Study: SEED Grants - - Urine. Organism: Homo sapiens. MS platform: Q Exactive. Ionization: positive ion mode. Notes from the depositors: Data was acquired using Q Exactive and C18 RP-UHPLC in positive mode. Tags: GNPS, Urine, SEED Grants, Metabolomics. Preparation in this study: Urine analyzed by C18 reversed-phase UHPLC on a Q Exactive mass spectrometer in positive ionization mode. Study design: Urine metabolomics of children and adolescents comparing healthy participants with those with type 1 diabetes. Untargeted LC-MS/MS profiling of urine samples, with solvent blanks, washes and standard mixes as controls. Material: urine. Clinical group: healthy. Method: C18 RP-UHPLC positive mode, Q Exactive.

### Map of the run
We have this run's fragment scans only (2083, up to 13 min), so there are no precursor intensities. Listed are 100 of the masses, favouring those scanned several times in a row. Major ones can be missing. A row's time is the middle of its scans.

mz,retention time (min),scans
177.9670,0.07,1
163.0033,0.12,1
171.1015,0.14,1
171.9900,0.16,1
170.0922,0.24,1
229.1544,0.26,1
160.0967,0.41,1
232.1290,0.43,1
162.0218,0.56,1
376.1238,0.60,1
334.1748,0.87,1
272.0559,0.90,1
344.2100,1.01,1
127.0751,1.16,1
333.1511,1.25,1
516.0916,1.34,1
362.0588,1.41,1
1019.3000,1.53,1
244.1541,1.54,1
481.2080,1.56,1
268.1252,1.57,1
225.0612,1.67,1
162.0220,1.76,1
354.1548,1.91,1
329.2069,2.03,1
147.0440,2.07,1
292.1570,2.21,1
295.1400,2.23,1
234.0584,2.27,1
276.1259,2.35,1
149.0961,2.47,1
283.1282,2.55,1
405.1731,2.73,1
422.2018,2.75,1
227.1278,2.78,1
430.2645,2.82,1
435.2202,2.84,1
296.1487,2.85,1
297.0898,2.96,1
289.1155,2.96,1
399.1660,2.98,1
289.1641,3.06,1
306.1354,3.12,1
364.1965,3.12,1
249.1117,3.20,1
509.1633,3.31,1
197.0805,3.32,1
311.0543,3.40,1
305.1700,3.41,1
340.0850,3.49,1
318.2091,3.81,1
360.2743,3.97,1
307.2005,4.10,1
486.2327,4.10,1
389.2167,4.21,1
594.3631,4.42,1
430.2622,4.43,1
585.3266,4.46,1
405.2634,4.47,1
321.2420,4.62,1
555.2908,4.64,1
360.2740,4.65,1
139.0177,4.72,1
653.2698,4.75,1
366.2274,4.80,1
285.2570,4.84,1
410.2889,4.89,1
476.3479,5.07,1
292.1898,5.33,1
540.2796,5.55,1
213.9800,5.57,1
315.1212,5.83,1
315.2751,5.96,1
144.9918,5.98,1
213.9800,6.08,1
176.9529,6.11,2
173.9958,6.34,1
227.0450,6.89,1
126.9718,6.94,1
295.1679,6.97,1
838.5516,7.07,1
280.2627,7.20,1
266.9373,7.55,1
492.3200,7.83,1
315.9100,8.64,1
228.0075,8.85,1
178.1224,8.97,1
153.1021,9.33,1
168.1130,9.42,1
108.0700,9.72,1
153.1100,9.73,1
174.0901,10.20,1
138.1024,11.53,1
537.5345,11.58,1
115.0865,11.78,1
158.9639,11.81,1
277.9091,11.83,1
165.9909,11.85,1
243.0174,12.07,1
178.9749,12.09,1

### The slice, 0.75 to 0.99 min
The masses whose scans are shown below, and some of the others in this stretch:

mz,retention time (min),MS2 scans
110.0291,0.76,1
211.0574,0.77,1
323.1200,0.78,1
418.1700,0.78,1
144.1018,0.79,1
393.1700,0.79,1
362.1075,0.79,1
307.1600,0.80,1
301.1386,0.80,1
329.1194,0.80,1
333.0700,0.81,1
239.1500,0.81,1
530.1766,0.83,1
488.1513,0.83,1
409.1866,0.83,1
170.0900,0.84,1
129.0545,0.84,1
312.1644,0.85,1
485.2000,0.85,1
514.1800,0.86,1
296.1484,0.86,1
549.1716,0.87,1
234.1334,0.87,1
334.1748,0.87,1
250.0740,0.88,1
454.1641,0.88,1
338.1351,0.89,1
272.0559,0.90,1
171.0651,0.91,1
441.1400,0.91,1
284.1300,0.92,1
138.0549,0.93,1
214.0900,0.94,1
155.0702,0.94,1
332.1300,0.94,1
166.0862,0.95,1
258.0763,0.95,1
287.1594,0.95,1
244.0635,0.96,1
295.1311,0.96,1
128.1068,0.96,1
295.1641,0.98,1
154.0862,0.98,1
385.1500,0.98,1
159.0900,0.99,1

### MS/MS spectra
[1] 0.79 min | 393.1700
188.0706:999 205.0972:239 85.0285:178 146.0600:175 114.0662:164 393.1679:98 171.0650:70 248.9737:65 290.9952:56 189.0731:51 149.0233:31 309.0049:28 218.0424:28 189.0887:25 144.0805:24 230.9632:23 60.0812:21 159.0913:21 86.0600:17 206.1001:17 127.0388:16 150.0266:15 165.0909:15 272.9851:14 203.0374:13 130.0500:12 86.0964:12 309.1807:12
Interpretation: Small ions: 114.0662 C4H8N3O+, 85.0285 C4H5O2+. No formula scored well. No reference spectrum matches.

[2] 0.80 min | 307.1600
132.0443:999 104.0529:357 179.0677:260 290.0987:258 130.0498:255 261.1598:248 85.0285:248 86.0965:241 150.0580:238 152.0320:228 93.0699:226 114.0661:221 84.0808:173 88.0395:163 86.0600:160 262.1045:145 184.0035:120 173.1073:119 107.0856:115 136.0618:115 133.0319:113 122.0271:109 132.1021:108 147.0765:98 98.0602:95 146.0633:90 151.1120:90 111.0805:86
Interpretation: Small ions: 173.1073 C11H13N2+, 147.0765 C5H11N2O3+, 136.0618 C5H6N5+, 132.1021 C6H14NO2+, 130.0498 C5H8NO3+, 114.0661 C4H8N3O+, 107.0856 C8H11+, 98.0602 C5H8NO+, 93.0699 C7H9+, 88.0395 C3H6NO2+, 86.0965 C5H12N+, 86.0600 C4H8NO+, 85.0285 C4H5O2+, 84.0808 C5H10N+. No formula scored well. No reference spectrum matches.

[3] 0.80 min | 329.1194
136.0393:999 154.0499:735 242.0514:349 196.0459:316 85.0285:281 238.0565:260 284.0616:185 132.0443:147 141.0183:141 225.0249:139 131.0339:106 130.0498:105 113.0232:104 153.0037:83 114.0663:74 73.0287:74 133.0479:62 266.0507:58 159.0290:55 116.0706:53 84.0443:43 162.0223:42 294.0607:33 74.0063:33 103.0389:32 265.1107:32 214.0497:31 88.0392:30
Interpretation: Precursor loses C2H7N to 284.0616, C3H9NO2 to 238.0565. Small ions: 159.0290 C6H7O5+, 131.0339 C5H7O4+, 130.0498 C5H8NO3+, 116.0706 C5H10NO2+, 114.0663 C4H8N3O+, 113.0232 C5H5O3+, 85.0285 C4H5O2+, 73.0287 C3H5O2+. No formula scored well. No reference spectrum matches.

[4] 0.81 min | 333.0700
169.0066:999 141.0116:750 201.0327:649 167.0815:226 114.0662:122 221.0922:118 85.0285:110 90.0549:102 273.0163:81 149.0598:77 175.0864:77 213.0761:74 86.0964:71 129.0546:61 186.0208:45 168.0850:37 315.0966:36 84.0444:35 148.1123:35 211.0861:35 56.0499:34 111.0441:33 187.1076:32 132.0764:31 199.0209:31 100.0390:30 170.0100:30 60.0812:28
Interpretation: Small ions: 167.0815 C8H11N2O2+, 129.0546 C6H9O3+, 114.0662 C4H8N3O+, 90.0549 C3H8NO2+, 86.0964 C5H12N+, 85.0285 C4H5O2+. Candidate ion formulas, none certain: C16H14FN2O3S+ 0.08. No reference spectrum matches.

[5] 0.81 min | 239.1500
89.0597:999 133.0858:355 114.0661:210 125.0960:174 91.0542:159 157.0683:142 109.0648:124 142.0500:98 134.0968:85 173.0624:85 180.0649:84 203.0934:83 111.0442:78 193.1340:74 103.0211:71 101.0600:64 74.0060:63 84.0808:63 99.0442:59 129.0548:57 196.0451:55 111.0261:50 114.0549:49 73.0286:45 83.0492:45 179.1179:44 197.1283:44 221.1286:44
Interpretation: Small ions: 134.0968 C9H12N+, 133.0858 C6H13O3+, 114.0661 C4H8N3O+, 91.0542 C7H7+, 89.0597 C4H9O2+, 84.0808 C5H10N+. No formula scored well. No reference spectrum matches.

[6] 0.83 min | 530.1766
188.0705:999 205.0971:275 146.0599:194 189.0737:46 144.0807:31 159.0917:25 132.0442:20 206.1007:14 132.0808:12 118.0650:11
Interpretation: Candidate ion formulas, none certain: C25H28N3O10+ 0.17. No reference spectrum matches.

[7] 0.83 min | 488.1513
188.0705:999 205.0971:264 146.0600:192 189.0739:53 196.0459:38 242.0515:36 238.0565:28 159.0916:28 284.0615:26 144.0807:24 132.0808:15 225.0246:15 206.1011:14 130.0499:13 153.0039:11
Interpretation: Candidate ion formulas, none certain: C19H26N3O12+ 0.20; C20H30N3O7S2+ 0.09. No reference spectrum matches.

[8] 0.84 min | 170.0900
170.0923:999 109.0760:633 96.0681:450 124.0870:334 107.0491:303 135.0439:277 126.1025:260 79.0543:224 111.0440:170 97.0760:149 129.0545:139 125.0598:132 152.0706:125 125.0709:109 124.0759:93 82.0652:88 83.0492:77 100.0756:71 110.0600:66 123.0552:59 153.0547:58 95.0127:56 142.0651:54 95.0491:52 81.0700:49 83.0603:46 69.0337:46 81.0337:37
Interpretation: C7H12N3O2+; most likely C7H11N3O2 as [M+H]+. No structure assigned.
Candidates for C7H11N3O2 [M+H]+, with the chance of each: 0.09 1-Methyl-L-histidine, Cn1cnc(CC(N)C(=O)O)c1; 0.03 3-methylhistidine, Cn1cncc1CC(N)C(=O)O; 0.88 something else
Peaks: 170.0923 C7H12N3O2+ (precursor); 126.1025 C6H12N3+; 125.0709 C6H9N2O+; 124.0870 C6H10N3+; 123.0552 C6H7N2O+; 111.0440 C6H7O2+; 110.0600 C6H8NO+; 109.0760 C6H9N2+; 100.0756 C5H10NO+; 97.0760 C5H9N2+; 95.0491 C6H7O+; 95.0127 C5H3O2+; 83.0603 C4H7N2+; 83.0492 C5H7O+; 82.0652 C5H8N+; 81.0700 C6H9+; 81.0337 C5H5O+; 79.0543 C6H7+; 69.0337 C4H5O+

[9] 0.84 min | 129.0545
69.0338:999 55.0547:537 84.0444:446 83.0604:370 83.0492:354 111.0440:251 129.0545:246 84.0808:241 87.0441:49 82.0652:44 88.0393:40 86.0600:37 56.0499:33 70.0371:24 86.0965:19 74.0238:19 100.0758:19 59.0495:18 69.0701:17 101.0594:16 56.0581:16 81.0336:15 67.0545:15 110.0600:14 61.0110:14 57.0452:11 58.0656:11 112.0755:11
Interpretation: Precursor loses H2O to 111.0440, CH2O2 to 83.0492, C2H4O2 to 69.0338, C2H2O3 to 55.0547. Small ions: 111.0440 C6H7O2+, 84.0444 C4H6NO+, 83.0604 C4H7N2+, 83.0492 C5H7O+, 69.0338 C4H5O+, 55.0547 C4H7+. No formula scored well. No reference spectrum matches.

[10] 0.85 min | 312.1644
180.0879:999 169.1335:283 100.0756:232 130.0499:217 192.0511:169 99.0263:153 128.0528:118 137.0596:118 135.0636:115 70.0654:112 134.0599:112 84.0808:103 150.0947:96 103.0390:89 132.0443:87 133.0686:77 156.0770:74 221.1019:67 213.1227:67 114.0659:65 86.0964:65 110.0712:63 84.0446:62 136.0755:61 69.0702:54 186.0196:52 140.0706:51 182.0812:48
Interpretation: Small ions: 140.0706 C7H10NO2+, 136.0755 C8H10NO+, 130.0499 C5H8NO3+, 114.0659 C4H8N3O+, 110.0712 C5H8N3+, 103.0390 C4H7O3+, 100.0756 C5H10NO+, 86.0964 C5H12N+, 84.0808 C5H10N+, 84.0446 C4H6NO+, 70.0654 C4H8N+, 69.0702 C5H9+. No formula scored well. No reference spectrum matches.

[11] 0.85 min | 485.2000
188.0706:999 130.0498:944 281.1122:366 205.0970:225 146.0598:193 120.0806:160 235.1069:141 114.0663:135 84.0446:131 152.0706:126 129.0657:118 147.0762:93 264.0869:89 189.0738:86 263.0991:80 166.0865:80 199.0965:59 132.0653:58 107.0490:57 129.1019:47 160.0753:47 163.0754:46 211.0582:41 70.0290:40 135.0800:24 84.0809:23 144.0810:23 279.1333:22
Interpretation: C24H29N4O7+; most likely C24H28N4O7 as [M+H]+. No structure assigned. Class: Carboxylic acids and derivatives.
Peaks: 281.1122 C13H17N2O5+; 264.0869 C13H14NO5+; 263.0991 C8H15N4O6+; 235.1069 C12H15N2O3+; 205.0970 C11H13N2O2+; 199.0965 C10H15O4+; 188.0706 C11H10NO2+; 166.0865 C9H12NO2+; 163.0754 C10H11O2+; 160.0753 C10H10NO+; 152.0706 C8H10NO2+; 147.0762 C5H11N2O3+; 146.0598 C9H8NO+; 132.0653 C5H10NO3+; 130.0498 C5H8NO3+; 129.1019 C6H13N2O+; 129.0657 C5H9N2O2+; 120.0806 C8H10N+; 114.0663 C4H8N3O+; 107.0490 C7H7O+; 84.0446 C4H6NO+

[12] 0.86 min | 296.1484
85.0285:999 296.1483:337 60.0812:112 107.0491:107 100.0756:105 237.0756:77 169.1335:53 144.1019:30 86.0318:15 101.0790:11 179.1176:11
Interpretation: C15H22NO5+; most likely C15H21NO5 as [M+H]+. No structure assigned.
Candidates for C15H21NO5 [M+H]+, with the chance of each: 0.26 4-hydroxyphenylacetoylcarnitine, C[N+](C)(C)CC(CC(=O)[O-])OC(=O)Cc1ccc(O)cc1; 0.74 something else
Peaks: 296.1483 C15H22NO5+ (precursor); 237.0756 C12H13O5+; 107.0491 C7H7O+; 100.0756 C5H10NO+; 85.0285 C4H5O2+; 60.0812 C3H10N+

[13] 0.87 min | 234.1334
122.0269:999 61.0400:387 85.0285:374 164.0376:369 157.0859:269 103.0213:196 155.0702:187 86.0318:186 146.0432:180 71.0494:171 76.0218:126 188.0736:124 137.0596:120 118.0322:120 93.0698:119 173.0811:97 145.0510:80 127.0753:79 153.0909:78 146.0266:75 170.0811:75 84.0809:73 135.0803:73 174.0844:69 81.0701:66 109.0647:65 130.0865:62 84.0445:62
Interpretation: Ion formula C10H20NO5+; adduct and structure open. This scan alone may not settle the call. Some main peaks are unassigned, so the spectrum may be mixed.

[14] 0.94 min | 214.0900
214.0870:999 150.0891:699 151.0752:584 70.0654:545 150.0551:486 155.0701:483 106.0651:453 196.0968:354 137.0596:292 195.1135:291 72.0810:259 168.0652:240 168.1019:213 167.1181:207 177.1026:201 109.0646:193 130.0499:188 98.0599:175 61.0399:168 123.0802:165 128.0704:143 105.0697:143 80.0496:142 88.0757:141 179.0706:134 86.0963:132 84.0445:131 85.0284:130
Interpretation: Small ions: 128.0704 C6H10NO2+, 123.0802 C8H11O+, 109.0646 C7H9O+, 106.0651 C7H8N+, 105.0697 C8H9+, 98.0599 C5H8NO+, 88.0757 C4H10NO+, 86.0963 C5H12N+, 85.0284 C4H5O2+, 84.0445 C4H6NO+, 80.0496 C5H6N+, 72.0810 C4H10N+, 70.0654 C4H8N+. No formula scored well. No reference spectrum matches.

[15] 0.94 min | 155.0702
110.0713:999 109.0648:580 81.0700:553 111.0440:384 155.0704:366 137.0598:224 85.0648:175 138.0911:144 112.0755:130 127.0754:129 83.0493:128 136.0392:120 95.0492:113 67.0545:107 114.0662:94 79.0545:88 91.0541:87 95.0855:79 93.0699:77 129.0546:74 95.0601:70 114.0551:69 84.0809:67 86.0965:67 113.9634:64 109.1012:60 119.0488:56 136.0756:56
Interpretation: Ion formula C8H11O3+; adduct and structure open.
Peaks: 155.0704 C8H11O3+ (precursor); 137.0598 C8H9O2+; 129.0546 C6H9O3+; 127.0754 C7H11O2+; 119.0488 C8H7O+; 111.0440 C6H7O2+; 109.0648 C7H9O+; 95.0492 C6H7O+; 93.0699 C7H9+; 91.0541 C7H7+; 85.0648 C5H9O+; 83.0493 C5H7O+; 81.0700 C6H9+; 79.0545 C6H7+; 67.0545 C5H7+

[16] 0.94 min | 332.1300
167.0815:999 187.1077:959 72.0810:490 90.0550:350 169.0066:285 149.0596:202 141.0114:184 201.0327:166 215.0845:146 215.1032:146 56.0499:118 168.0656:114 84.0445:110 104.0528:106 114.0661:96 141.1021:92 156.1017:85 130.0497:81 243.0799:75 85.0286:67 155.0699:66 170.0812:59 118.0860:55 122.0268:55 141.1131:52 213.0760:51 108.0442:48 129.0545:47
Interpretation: Small ions: 170.0812 C8H12NO3+, 168.0656 C8H10NO3+, 156.1017 C8H14NO2+, 155.0699 C8H11O3+, 130.0497 C5H8NO3+, 118.0860 C5H12NO2+, 114.0661 C4H8N3O+, 90.0550 C3H8NO2+, 85.0286 C4H5O2+, 84.0445 C4H6NO+, 72.0810 C4H10N+, 56.0499 C3H6N+. No formula scored well. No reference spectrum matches.

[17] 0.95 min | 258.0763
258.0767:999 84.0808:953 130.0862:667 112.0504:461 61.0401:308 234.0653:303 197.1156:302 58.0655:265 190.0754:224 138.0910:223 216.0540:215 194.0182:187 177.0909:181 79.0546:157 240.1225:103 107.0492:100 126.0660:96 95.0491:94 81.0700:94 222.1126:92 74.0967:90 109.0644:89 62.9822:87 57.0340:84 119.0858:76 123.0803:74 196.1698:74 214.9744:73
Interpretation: C9H17NNaO4S+; most likely C9H17NO4S as [M+Na]+. No structure assigned. Class: Carboxylic acids and derivatives. This ion alone may not settle the call.
Peaks: 258.0767 C9H17NNaO4S+ (precursor); 138.0910 C8H12NO+; 130.0862 C6H12NO2+; 123.0803 C8H11O+; 119.0858 C9H11+; 109.0644 C7H9O+; 107.0492 C7H7O+; 95.0491 C6H7O+; 84.0808 C5H10N+; 81.0700 C6H9+; 79.0546 C6H7+; 74.0967 C4H12N+; 58.0655 C3H8N+; 57.0340 C3H5O+

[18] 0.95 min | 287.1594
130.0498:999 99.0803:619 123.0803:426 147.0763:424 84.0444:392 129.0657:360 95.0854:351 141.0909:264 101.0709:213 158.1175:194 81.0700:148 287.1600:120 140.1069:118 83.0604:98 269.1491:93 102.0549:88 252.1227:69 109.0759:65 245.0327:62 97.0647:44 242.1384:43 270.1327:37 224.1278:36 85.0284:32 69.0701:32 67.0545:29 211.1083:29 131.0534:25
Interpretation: C13H23N2O5+; most likely C13H22N2O5 as [M+H]+. No structure assigned. Class: Carboxylic acids and derivatives.
Peaks: 287.1600 C13H23N2O5+ (precursor); 269.1491 C13H21N2O4+; 252.1227 C13H18NO4+; 242.1384 C12H20NO4+; 158.1175 C8H16NO2+; 147.0763 C5H11N2O3+; 141.0909 C8H13O2+; 140.1069 C8H14NO+; 130.0498 C5H8NO3+; 129.0657 C5H9N2O2+; 123.0803 C8H11O+; 109.0759 C6H9N2+; 102.0549 C4H8NO2+; 101.0709 C4H9N2O+; 99.0803 C6H11O+; 97.0647 C6H9O+; 95.0854 C7H11+; 84.0444 C4H6NO+; 83.0604 C4H7N2+; 81.0700 C6H9+

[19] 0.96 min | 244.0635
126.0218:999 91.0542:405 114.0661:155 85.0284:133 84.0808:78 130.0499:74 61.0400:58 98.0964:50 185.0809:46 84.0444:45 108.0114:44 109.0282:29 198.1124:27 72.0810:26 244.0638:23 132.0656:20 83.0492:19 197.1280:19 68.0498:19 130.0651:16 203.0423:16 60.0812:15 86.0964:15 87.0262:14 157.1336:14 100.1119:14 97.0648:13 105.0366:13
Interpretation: [M+H]+ of C10H13NO4S; best candidate, uncertain: phenylacetyltaurine, O=C(Cc1ccccc1)NCCS(=O)(=O)O.
Candidates for C10H13NO4S [M+H]+, with the chance of each: 0.57 phenylacetyltaurine, O=C(Cc1ccccc1)NCCS(=O)(=O)O; 0.43 something else
Peaks: 244.0638 C10H14NO4S+ (precursor); 185.0809 C9H13O4+; 130.0499 C5H8NO3+; 126.0218 C2H8NO3S+; 108.0114 C2H6NO2S+; 98.0964 C6H12N+; 91.0542 C7H7+; 85.0284 C4H5O2+; 84.0808 C5H10N+; 84.0444 C4H6NO+

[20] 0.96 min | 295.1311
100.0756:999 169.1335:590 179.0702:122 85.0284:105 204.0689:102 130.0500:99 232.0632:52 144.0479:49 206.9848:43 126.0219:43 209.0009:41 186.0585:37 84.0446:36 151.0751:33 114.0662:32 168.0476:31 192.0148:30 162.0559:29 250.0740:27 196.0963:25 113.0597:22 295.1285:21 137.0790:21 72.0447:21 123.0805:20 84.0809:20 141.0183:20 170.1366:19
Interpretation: Precursor loses C3H9NO2 to 204.0689. Small ions: 169.1335 C9H17N2O+, 130.0500 C5H8NO3+, 100.0756 C5H10NO+, 85.0284 C4H5O2+. Candidate ion formulas, none certain: C11H23N2O5S+ 0.14. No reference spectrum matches.

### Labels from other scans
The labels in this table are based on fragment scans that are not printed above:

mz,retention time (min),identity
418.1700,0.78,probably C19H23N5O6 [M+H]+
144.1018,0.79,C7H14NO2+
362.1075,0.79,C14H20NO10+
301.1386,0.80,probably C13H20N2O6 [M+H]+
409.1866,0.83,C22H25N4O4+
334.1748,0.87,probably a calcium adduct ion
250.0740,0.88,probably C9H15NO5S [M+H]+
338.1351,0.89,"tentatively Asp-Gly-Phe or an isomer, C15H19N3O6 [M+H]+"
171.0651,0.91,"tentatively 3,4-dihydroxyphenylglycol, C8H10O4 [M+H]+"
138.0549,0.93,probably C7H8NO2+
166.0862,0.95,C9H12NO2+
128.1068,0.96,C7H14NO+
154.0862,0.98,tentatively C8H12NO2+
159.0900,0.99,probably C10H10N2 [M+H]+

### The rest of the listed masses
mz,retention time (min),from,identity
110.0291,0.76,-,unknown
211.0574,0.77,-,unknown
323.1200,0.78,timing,probably [M+Na]+ of the molecule that gives 301.1386 (C13H20N2O6)
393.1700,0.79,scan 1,unknown
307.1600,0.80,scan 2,unknown
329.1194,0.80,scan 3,unknown
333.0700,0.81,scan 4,unknown
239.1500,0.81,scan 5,unknown
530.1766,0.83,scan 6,unknown
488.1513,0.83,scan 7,unknown
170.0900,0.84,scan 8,probably C7H11N3O2 [M+H]+
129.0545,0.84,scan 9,unknown
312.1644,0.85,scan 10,unknown
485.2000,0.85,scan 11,probably C24H28N4O7 [M+H]+
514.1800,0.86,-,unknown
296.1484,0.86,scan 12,probably C15H21NO5 [M+H]+
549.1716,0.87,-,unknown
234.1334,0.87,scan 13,probably C10H20NO5+ (the spectrum may be mixed)
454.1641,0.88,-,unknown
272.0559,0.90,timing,probably [M+Na]+ of the molecule that gives 250.0740 (C9H15NO5S)
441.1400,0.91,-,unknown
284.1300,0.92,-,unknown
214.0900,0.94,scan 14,unknown
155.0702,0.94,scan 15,C8H11O3+
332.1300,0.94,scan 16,unknown
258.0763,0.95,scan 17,probably C9H17NO4S [M+Na]+
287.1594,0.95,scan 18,probably C13H22N2O5 [M+H]+
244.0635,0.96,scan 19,"tentatively phenylacetyltaurine, C10H13NO4S [M+H]+"
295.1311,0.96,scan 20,unknown
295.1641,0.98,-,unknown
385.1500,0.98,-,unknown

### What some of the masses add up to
- At 0.80 min, 2 masses probably come from one molecule, C13H20N2O6: 301.1386 [M+H]+ and 323.1200 [M+Na]+.
- At 0.88 min, 2 masses probably come from one molecule, C9H15NO5S: 250.0740 [M+H]+ and 272.0559 [M+Na]+.